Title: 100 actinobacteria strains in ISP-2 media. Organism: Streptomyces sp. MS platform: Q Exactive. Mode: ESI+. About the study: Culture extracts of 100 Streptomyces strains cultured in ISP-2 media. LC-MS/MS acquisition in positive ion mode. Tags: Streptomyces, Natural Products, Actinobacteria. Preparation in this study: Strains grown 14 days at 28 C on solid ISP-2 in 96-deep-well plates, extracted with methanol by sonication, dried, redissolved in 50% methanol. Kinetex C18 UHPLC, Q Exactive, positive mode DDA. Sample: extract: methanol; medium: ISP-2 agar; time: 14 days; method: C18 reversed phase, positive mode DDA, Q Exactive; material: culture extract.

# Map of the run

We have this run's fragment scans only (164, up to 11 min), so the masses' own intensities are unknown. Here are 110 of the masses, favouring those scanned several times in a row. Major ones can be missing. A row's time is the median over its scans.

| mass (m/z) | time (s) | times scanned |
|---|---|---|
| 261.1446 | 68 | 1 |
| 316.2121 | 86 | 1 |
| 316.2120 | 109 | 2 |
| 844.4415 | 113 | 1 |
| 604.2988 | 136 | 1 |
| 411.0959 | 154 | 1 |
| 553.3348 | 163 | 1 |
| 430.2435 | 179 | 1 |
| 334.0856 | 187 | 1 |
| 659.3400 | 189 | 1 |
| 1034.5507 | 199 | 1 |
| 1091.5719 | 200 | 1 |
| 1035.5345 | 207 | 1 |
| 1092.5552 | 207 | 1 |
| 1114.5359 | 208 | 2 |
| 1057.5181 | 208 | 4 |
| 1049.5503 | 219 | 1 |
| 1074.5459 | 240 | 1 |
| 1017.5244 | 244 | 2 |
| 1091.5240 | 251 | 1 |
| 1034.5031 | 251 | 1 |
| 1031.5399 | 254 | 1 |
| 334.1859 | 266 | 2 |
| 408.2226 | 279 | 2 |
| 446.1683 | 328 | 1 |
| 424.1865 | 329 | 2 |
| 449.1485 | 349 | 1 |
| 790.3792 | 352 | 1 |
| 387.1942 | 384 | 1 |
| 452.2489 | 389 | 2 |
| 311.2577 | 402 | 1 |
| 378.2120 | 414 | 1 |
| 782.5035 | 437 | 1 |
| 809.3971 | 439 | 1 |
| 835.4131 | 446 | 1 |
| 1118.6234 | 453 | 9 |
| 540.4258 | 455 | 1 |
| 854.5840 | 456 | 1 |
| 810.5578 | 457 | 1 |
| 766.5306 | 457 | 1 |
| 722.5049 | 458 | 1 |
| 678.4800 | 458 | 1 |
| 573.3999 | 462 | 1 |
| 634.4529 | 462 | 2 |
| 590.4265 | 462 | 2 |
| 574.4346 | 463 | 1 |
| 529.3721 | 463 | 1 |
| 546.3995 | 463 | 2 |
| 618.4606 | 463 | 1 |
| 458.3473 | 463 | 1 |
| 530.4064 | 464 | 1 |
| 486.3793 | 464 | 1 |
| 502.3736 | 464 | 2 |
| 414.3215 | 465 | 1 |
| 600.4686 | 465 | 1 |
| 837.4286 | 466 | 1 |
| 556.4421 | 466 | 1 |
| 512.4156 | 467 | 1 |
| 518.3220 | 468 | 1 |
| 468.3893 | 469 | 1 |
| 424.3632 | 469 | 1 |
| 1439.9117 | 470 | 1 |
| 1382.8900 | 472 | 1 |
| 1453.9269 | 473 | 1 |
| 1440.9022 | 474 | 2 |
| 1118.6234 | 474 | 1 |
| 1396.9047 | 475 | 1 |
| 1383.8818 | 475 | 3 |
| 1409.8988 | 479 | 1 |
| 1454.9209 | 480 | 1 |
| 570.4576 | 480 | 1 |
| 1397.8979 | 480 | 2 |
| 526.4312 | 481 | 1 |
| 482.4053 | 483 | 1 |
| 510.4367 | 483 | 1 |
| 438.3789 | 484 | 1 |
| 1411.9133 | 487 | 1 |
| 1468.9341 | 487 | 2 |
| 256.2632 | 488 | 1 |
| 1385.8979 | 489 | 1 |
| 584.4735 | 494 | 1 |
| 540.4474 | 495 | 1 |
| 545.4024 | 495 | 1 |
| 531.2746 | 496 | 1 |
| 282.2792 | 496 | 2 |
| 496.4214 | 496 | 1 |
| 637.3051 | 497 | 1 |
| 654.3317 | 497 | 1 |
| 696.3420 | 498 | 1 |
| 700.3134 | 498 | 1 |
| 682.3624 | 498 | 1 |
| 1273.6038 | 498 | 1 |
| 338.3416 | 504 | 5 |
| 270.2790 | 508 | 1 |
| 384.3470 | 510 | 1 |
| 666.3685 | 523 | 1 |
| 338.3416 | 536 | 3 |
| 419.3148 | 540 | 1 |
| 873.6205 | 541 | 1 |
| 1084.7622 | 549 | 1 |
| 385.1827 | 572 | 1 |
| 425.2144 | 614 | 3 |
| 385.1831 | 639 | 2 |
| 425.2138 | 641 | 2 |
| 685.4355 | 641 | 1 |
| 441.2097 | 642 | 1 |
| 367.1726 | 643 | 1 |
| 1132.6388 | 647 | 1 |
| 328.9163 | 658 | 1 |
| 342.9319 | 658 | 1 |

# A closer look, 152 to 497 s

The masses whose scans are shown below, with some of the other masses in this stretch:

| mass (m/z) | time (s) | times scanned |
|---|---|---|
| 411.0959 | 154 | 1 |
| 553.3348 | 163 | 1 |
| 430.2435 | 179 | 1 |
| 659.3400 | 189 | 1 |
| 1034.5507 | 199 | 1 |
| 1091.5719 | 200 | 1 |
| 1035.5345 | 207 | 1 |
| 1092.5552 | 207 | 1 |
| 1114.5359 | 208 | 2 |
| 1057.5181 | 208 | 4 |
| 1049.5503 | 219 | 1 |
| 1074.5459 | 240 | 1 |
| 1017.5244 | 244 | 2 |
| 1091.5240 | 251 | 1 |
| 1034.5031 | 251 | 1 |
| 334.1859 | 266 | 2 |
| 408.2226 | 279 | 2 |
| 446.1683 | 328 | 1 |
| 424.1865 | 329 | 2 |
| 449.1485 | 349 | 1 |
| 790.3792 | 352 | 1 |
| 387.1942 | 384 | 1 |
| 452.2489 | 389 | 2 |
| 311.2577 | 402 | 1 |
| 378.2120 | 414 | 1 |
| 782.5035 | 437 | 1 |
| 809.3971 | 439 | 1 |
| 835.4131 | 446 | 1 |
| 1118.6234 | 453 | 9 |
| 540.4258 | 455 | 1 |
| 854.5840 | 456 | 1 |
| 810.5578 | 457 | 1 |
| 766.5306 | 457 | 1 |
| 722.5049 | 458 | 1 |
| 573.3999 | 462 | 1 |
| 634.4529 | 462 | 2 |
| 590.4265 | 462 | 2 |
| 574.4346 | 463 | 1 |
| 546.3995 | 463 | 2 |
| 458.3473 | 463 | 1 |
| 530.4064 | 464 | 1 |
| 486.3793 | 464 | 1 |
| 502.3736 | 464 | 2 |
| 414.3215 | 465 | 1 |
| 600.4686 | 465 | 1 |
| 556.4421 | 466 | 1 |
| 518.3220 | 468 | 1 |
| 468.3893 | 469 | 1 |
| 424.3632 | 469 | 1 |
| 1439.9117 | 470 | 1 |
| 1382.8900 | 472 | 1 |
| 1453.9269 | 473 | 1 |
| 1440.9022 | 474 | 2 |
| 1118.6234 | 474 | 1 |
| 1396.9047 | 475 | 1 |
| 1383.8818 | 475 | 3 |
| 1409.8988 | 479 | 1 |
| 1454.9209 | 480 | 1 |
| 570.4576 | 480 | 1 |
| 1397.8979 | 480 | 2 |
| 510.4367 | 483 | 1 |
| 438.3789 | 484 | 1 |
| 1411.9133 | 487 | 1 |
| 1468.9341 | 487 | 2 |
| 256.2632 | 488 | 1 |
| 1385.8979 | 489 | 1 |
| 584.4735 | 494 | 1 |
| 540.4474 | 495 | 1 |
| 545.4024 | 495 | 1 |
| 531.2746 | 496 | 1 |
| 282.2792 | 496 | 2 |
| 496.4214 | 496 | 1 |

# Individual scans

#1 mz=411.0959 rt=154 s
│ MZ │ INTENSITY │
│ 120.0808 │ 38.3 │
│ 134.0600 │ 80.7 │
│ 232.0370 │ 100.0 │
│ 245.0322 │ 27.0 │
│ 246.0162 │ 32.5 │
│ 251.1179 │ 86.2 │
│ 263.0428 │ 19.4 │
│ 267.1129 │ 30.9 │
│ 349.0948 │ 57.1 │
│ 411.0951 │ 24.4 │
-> C17H20N2O8P+; most likely C17H19N2O8P as [M+H]+. No structure assigned. Estimated probability 0.79. Likely class: Carboxylic acids and derivatives.
Peak formulas, by exact mass:
120.0808 C8H10N+
134.0600 C8H8NO+
232.0370 C8H11NO5P+
245.0322 C8H10N2O5P+
246.0162 C8H9NO6P+
251.1179 C16H15N2O+
263.0428 C8H12N2O6P+
267.1129 C16H15N2O2+
349.0948 C16H18N2O5P+ (CH2O3 lost)
411.0951 precursor

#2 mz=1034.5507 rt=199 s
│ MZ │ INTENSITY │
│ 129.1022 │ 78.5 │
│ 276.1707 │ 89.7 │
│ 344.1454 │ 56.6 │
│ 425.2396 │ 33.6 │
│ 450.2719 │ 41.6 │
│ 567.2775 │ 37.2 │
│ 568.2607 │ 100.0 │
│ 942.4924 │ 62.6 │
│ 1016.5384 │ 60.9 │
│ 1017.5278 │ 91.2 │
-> Precursor loses NH3 to 1017.5278, H2O to 1016.5384.

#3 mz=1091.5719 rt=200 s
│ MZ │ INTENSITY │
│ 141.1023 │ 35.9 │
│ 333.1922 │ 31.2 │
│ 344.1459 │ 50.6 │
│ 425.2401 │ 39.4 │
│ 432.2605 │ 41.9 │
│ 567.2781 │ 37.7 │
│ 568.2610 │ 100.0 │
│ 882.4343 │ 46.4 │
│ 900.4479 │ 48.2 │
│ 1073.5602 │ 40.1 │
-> Precursor loses H2O to 1073.5602. Small ions: 141.1023 C7H13N2O+.

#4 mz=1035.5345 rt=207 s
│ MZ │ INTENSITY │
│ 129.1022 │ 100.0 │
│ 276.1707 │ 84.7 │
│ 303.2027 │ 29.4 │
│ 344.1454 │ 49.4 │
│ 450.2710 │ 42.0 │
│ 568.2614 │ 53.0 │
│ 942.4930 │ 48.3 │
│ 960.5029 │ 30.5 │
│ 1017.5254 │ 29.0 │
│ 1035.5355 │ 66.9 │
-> Precursor loses H2O to 1017.5254, C2H5NO2 to 960.5029.

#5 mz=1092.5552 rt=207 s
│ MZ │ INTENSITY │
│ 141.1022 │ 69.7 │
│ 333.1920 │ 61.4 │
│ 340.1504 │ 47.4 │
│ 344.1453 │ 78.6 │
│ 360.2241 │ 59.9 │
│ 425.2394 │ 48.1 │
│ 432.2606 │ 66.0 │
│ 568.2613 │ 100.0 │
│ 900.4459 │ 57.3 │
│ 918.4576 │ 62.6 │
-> Not annotated.

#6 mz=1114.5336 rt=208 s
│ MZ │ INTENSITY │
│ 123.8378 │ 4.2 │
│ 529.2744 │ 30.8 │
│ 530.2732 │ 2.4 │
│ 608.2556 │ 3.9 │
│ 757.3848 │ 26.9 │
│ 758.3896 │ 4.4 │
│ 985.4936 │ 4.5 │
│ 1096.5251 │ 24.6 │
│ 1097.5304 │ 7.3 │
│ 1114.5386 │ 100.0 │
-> Precursor loses H2O to 1096.5251, C5H7NO3 to 985.4936.

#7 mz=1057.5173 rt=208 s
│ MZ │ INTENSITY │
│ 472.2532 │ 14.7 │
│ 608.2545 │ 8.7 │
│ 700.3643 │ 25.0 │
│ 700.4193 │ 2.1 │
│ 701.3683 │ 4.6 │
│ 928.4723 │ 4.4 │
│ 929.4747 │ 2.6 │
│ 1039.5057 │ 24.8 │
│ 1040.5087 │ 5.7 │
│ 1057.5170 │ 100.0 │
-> Precursor loses H2O to 1039.5057, C5H7NO3 to 928.4723.

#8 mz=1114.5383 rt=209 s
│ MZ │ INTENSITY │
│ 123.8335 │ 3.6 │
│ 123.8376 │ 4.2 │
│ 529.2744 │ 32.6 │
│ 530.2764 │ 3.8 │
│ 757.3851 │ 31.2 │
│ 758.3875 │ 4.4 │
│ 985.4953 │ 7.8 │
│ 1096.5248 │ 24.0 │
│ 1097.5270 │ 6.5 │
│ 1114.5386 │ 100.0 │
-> Precursor loses H2O to 1096.5248, C5H7NO3 to 985.4953.

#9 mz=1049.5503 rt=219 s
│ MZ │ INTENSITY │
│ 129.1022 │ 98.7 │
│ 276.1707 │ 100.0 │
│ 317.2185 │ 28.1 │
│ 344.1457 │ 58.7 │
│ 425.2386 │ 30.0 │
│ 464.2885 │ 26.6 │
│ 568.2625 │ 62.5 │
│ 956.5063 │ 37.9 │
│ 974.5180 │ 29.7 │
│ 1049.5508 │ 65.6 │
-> Precursor loses C2H5NO2 to 974.5180.

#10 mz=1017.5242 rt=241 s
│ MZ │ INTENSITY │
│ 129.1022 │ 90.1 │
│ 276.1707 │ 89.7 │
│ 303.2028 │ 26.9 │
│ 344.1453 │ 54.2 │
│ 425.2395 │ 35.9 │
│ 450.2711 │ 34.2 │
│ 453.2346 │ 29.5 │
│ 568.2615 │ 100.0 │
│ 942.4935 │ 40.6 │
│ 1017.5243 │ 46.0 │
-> Precursor loses C2H5NO2 to 942.4935.

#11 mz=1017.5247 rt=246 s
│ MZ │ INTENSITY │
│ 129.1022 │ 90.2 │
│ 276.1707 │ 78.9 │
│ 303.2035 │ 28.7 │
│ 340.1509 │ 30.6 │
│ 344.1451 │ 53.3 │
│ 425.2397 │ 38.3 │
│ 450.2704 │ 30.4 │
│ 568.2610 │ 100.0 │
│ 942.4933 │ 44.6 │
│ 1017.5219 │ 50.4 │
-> Precursor loses C2H5NO2 to 942.4933.

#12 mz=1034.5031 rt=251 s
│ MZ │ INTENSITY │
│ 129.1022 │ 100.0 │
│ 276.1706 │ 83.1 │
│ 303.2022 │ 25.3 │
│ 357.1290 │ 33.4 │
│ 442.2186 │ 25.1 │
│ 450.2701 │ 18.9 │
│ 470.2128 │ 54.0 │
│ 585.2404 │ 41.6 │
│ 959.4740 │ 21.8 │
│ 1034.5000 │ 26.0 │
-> Precursor loses C2H5NO2 to 959.4740.

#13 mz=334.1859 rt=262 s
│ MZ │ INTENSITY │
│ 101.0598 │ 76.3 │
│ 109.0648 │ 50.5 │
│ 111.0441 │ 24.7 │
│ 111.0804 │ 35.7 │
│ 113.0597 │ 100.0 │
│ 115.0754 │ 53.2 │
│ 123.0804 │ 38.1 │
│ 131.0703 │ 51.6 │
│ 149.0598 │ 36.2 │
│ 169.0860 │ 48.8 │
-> C15H28NO7+; most likely C15H24O7 as [M+NH4]+. No structure assigned. Estimated probability 0.87.
Peak formulas, by exact mass:
101.0598 C5H9O2+
109.0648 C7H9O+
111.0441 C6H7O2+
111.0804 C7H11O+
113.0597 C6H9O2+
115.0754 C6H11O2+
123.0804 C8H11O+
131.0703 C6H11O3+
149.0598 C9H9O2+
169.0860 C9H13O3+

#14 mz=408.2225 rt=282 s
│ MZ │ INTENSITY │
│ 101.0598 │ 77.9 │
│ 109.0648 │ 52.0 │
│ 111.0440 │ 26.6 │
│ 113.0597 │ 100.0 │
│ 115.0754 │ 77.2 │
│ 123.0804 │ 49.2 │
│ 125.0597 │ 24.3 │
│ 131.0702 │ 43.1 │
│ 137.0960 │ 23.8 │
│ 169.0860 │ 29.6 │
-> C18H34NO9+; most likely C18H30O9 as [M+NH4]+. No structure assigned. Estimated probability 0.76.
Peak formulas, by exact mass:
101.0598 C5H9O2+
109.0648 C7H9O+
111.0440 C6H7O2+
113.0597 C6H9O2+
115.0754 C6H11O2+
123.0804 C8H11O+
125.0597 C7H9O2+
131.0702 C6H11O3+
137.0960 C9H13O+
169.0860 C9H13O3+

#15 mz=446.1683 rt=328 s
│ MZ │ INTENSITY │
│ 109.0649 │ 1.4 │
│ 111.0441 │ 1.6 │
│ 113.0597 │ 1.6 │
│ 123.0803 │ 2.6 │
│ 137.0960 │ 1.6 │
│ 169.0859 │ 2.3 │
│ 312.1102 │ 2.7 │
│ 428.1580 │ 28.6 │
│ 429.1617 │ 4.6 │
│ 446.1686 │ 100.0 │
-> Precursor loses H2O to 428.1580. Small ions: 111.0441 C6H7O2+, 109.0649 C7H9O+. Tentative formulas, best first: C23H25N3NaO5+ 0.21.

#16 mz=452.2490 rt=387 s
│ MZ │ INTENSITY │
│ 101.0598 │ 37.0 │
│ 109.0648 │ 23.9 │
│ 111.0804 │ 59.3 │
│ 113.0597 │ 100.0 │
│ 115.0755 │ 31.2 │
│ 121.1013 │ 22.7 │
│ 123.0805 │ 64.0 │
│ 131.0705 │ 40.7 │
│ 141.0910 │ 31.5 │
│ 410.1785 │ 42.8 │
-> Tentative composition C20H38NO10+. Estimated probability 0.55.
Peak formulas, by exact mass:
101.0598 C5H9O2+
109.0648 C7H9O+
111.0804 C7H11O+
113.0597 C6H9O2+
115.0755 C6H11O2+
121.1013 C9H13+
123.0805 C8H11O+
131.0705 C6H11O3+
141.0910 C8H13O2+

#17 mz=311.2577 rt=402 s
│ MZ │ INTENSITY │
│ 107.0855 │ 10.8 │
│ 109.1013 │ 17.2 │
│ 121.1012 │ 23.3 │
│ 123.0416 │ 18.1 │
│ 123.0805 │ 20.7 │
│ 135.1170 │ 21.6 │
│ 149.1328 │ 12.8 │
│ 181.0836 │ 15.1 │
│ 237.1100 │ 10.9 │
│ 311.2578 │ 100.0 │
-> A weak lead: MG 16:1, C19H36O4, [M+H-H2O]+. Estimated probability 0.55.
Peak formulas, by exact mass:
107.0855 C8H11+
109.1013 C8H13+
121.1012 C9H13+
123.0805 C8H11O+
135.1170 C10H15+
149.1328 C11H17+
311.2578 precursor

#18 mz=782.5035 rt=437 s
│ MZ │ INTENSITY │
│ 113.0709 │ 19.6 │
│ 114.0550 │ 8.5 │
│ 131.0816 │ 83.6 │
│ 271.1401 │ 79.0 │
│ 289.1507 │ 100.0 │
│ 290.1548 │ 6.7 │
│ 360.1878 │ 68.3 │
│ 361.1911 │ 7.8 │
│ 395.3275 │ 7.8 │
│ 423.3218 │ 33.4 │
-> Small ions: 131.0816 C5H11N2O2+, 114.0550 C5H8NO2+, 113.0709 C5H9N2O+.

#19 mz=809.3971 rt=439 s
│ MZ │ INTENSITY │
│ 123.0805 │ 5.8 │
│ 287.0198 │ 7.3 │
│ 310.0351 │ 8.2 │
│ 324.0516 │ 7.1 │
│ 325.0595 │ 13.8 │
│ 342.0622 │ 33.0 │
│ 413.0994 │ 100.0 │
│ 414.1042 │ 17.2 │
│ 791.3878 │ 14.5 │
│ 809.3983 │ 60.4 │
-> Precursor loses H2O to 791.3878. Small ions: 123.0805 C8H11O+.

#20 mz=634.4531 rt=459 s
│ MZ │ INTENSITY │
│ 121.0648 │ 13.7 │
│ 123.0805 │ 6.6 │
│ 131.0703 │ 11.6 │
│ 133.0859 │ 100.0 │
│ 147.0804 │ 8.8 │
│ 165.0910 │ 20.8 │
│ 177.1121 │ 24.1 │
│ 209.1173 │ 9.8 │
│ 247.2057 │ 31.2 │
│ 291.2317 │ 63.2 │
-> Tentatively Nonoxynol-9, CCCCCCCCCc1ccc(OCCOCCOCCOCCOCCOCCOCCOCCOCCO)cc1 (C33H60O10, [M+NH4]+). Estimated probability 0.65. Likely class: Phenol ethers.
Peak formulas, by exact mass:
121.0648 C8H9O+
123.0805 C8H11O+
131.0703 C6H11O3+
133.0859 C6H13O3+
147.0804 C10H11O+
165.0910 C10H13O2+
177.1121 C8H17O4+
209.1173 C12H17O3+
247.2057 C17H27O+
291.2317 C19H31O2+
Structure candidates for C33H60O10 [M+NH4]+, most likely first:
Nonoxynol-9, CCCCCCCCCc1ccc(OCCOCCOCCOCCOCCOCCOCCOCCOCCO)cc1 (0.65)
CCC(C)CC(C)(CC)c1ccc(OCCOCCOCCOCCOCCOCCOCCOCCOCCO)cc1 (0.06)
CCC(C)CCC(CC)c1ccc(OCCOCCOCCOCCOCCOCCOCCOCCOCCO)cc1 (0.05)
CCCCCCC(C)(C)c1ccc(OCCOCCOCCOCCOCCOCCOCCOCCOCCO)cc1 (0.04)
other (0.20)

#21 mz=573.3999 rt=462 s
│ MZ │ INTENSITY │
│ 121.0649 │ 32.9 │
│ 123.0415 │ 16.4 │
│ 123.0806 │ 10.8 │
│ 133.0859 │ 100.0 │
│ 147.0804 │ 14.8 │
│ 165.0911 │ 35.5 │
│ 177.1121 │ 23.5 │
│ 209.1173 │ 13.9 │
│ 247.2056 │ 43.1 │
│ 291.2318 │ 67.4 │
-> [M+H]+ of C31H56O9; a weak lead is CCCCCCCCCc1ccc(OCCOCCOCCOCCOCCOCCOCCOCCO)cc1 or something close to it. Estimated probability 0.51.
Peak formulas, by exact mass:
121.0649 C8H9O+
123.0806 C8H11O+
147.0804 C10H11O+
165.0911 C10H13O2+
209.1173 C12H17O3+
247.2056 C17H27O+
291.2318 C19H31O2+
Structure candidates for C31H56O9 [M+H]+, most likely first:
CCCCCCCCCc1ccc(OCCOCCOCCOCCOCCOCCOCCOCCO)cc1 (0.36)
other (0.64)

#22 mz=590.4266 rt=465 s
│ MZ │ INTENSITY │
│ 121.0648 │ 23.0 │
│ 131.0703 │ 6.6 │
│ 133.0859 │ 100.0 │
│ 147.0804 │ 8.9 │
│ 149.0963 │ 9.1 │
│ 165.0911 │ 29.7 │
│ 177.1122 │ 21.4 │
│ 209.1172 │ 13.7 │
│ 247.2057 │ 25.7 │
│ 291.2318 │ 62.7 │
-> Appears at about the same time as scan 21, and the two masses fit one molecule, C31H56O9, as [M+H]+ there and [M+NH4]+ here. [M+NH4]+ of C31H56O9; a weak lead is CCCCCCCCCc1ccc(OCCOCCOCCOCCOCCOCCOCCOCCO)cc1 or something close to it. Estimated probability 0.52.
Peak formulas, by exact mass:
121.0648 C8H9O+
131.0703 C6H11O3+
147.0804 C10H11O+
149.0963 C10H13O+
165.0911 C10H13O2+
209.1172 C12H17O3+
247.2057 C17H27O+
291.2318 C19H31O2+
Structure candidates for C31H56O9 [M+NH4]+, most likely first:
CCCCCCCCCc1ccc(OCCOCCOCCOCCOCCOCCOCCOCCO)cc1 (0.32)
CCCCCCC(C)(C)c1ccc(OCCOCCOCCOCCOCCOCCOCCOCCO)cc1 (0.06)
CCC(C)CCC(CC)c1ccc(OCCOCCOCCOCCOCCOCCOCCOCCO)cc1 (0.04)
CCCCC(CCCC)c1ccc(OCCOCCOCCOCCOCCOCCOCCOCCO)cc1 (0.04)
CCCCCC(C)(CC)c1ccc(OCCOCCOCCOCCOCCOCCOCCOCCO)cc1 (0.03)
other (0.51)

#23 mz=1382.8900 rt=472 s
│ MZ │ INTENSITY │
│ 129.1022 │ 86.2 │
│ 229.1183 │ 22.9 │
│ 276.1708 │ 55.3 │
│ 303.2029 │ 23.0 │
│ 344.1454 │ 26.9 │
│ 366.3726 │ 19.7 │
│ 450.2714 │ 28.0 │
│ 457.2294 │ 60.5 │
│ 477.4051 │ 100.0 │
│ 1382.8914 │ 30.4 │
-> No confident match or formula.

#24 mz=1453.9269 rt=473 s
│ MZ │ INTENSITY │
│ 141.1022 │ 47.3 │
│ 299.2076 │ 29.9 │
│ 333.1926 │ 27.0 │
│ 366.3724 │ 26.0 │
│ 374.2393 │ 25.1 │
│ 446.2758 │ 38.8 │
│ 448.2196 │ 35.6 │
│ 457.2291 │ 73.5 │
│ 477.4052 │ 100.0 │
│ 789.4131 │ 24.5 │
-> Not annotated.

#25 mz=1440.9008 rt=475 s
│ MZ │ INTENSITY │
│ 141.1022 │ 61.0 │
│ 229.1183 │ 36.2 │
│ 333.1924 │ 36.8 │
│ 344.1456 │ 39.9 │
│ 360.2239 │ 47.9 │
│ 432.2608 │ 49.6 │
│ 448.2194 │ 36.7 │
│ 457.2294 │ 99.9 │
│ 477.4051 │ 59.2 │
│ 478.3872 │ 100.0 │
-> No confident match or formula.

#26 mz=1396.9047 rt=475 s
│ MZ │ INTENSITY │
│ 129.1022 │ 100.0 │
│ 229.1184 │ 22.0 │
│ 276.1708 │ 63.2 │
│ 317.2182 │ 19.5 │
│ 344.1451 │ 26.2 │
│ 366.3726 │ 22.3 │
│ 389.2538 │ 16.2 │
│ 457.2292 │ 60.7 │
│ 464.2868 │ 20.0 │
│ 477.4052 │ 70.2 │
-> Not annotated.

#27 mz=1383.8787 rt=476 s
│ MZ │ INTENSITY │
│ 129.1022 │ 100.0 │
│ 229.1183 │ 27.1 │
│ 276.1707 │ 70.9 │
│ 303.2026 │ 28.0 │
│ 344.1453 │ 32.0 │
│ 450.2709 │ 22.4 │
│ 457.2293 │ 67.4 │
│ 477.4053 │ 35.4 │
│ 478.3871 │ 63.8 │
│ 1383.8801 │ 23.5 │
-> Not annotated.

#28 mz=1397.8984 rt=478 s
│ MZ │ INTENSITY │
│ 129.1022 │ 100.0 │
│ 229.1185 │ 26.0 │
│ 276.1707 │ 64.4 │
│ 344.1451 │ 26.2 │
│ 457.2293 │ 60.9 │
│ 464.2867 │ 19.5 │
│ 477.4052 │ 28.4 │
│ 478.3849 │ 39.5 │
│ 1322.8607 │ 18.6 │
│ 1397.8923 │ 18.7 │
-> Not annotated.

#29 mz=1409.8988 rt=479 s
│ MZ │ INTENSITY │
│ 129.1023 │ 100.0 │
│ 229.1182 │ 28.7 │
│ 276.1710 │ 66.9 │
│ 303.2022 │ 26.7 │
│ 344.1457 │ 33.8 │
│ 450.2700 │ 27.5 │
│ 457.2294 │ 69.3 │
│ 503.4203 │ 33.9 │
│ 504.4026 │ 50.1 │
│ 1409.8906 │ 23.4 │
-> Small ions: 129.1023 C6H13N2O+.

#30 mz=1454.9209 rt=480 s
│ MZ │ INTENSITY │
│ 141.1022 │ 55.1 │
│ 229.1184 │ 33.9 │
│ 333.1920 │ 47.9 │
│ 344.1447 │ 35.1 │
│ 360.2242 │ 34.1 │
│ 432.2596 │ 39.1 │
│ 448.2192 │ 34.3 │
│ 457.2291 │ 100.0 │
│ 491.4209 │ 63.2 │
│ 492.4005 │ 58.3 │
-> No annotation.

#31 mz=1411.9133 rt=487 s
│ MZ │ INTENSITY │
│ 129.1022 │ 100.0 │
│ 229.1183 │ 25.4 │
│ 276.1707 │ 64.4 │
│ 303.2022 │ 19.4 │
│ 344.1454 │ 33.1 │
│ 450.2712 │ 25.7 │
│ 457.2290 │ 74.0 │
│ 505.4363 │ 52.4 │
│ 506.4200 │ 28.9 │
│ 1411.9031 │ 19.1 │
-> Unassigned.

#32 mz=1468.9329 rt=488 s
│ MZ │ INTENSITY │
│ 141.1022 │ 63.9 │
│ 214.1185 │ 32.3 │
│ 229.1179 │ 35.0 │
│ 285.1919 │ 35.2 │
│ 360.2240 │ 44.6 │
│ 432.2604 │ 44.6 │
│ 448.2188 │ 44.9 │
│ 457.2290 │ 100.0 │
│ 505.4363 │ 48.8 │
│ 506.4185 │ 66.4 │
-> Unassigned.

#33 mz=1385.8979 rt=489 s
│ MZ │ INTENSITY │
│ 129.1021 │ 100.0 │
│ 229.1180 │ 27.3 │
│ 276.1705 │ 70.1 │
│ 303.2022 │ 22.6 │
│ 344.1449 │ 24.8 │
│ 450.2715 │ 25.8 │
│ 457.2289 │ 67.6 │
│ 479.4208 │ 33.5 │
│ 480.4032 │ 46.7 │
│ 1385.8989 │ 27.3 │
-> No confident match or formula.

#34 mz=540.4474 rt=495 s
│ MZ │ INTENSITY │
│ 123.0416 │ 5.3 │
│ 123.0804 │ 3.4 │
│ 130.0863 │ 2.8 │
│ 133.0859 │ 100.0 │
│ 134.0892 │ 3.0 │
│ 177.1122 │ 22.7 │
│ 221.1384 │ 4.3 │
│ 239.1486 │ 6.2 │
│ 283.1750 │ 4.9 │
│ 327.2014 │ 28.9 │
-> [M+NH4]+ of C28H58O8; a weak lead is CCCCCCCCCCCCCCOCCOCCOCCOCCOCCOCCOCCO or something close to it. Estimated probability 0.51. Likely class: Organooxygen compounds.
Peak formulas, by exact mass:
239.1486 C10H23O6+
283.1750 C12H27O7+
327.2014 C14H31O8+

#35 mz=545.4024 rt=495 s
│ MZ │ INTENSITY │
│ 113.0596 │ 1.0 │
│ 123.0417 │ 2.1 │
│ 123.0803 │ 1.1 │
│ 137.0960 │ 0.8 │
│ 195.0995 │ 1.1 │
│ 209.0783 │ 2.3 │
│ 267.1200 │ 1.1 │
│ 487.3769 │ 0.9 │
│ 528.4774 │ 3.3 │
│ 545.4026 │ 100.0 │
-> Elutes with scan 34, and the two masses fit one molecule, C28H58O8, as [M+NH4]+ there and [M+Na]+ here. That would make the ion C28H58NaO8+.
Peak formulas, by exact mass:
113.0596 C6H9O2+
123.0803 C8H11O+
137.0960 C9H13O+
545.4026 precursor

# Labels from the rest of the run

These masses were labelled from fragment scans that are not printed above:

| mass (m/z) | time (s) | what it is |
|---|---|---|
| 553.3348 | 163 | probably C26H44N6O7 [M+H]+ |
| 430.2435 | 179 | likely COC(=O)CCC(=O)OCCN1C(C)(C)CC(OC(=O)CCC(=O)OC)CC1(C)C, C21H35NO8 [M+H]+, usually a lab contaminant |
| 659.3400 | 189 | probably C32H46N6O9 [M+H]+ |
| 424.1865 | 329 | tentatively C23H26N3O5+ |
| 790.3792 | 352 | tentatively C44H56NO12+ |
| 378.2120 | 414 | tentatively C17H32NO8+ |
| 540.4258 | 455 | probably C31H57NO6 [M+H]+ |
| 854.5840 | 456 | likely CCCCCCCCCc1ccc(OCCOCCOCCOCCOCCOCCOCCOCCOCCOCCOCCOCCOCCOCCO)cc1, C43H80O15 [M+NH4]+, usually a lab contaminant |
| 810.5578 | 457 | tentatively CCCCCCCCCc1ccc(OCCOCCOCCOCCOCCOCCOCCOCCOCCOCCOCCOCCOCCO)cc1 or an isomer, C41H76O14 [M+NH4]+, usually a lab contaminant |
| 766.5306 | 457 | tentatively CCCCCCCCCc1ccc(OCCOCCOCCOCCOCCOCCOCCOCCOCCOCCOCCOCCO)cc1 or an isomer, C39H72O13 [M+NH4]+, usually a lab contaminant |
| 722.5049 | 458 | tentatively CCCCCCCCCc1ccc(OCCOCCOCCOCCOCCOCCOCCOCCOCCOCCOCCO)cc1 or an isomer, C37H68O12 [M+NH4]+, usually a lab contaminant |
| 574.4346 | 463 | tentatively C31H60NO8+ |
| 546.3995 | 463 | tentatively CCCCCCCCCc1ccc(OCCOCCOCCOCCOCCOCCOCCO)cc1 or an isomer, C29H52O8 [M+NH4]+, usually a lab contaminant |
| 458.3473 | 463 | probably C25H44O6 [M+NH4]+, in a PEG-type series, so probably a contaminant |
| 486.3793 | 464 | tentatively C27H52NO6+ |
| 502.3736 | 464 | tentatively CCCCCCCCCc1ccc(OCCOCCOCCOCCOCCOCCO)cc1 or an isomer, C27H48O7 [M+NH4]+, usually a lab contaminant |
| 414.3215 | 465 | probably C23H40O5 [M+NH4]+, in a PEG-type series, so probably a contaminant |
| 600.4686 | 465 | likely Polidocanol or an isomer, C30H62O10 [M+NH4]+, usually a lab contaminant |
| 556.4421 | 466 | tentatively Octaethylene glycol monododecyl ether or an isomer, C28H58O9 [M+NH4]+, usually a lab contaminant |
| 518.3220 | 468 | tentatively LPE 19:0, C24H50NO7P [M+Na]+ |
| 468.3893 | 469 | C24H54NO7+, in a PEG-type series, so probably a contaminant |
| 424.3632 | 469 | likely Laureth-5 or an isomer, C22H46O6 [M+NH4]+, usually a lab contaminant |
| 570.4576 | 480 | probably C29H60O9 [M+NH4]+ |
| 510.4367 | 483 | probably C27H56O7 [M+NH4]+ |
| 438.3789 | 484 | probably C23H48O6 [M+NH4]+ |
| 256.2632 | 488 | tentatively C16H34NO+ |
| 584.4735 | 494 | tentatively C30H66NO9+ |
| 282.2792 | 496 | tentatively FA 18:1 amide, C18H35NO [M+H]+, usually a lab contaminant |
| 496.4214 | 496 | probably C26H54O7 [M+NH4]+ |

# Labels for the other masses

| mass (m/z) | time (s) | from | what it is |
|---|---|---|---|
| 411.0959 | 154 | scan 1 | probably C17H19N2O8P [M+H]+ |
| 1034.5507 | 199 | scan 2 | unlabelled |
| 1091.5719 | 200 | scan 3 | unlabelled |
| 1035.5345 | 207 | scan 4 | unlabelled |
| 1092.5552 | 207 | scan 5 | unlabelled |
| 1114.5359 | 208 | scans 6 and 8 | unlabelled |
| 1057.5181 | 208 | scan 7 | unlabelled |
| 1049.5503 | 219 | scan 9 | unlabelled |
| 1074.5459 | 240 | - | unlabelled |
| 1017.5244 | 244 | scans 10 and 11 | unlabelled |
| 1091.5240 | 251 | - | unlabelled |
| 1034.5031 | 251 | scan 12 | unlabelled |
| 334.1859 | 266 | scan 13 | probably C15H24O7 [M+NH4]+ |
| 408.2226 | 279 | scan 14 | probably C18H30O9 [M+NH4]+ |
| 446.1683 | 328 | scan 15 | unlabelled |
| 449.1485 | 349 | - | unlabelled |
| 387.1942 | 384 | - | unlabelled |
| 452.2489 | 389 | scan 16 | tentatively C20H38NO10+ |
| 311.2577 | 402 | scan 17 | tentatively MG 16:1, C19H36O4 [M+H-H2O]+ |
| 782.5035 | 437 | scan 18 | unlabelled |
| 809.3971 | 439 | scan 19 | unlabelled |
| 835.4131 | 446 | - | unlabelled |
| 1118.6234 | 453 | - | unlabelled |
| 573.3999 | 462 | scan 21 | tentatively CCCCCCCCCc1ccc(OCCOCCOCCOCCOCCOCCOCCOCCO)cc1 or an isomer, C31H56O9 [M+H]+, usually a lab contaminant |
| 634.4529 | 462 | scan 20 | tentatively Nonoxynol-9, C33H60O10 [M+NH4]+, usually a lab contaminant |
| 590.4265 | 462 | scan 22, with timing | probably [M+NH4]+ of the molecule that gives 573.3999 (tentatively CCCCCCCCCc1ccc(OCCOCCOCCOCCOCCOCCOCCOCCO)cc1 or an isomer), usually a lab contaminant |
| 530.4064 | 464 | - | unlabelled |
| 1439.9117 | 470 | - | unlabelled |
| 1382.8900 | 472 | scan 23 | unlabelled |
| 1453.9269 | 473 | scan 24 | unlabelled |
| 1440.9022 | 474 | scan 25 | unlabelled |
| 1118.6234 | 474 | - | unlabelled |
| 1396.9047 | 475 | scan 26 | unlabelled |
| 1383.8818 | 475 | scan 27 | unlabelled |
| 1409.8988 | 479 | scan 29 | unlabelled |
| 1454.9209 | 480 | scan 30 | unlabelled |
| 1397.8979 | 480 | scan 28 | unlabelled |
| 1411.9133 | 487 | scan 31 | unlabelled |
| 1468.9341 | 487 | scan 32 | unlabelled |
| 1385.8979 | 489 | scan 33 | unlabelled |
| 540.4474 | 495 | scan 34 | tentatively CCCCCCCCCCCCCCOCCOCCOCCOCCOCCOCCOCCO or an isomer, C28H58O8 [M+NH4]+, usually a lab contaminant |
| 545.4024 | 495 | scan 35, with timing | probably [M+Na]+ of the molecule that gives 540.4474 (tentatively CCCCCCCCCCCCCCOCCOCCOCCOCCOCCOCCOCCO or an isomer), usually a lab contaminant |
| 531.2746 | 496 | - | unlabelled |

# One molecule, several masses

- At 462 s, 2 masses probably come from one molecule, tentatively CCCCCCCCCc1ccc(OCCOCCOCCOCCOCCOCCOCCOCCO)cc1 or an isomer (C31H56O9), usually a lab contaminant: 573.3999 [M+H]+ and 590.4265 [M+NH4]+.
- At 495 s, 2 masses probably come from one molecule, tentatively CCCCCCCCCCCCCCOCCOCCOCCOCCOCCOCCOCCO or an isomer (C28H58O8), usually a lab contaminant: 540.4474 [M+NH4]+ and 545.4024 [M+Na]+.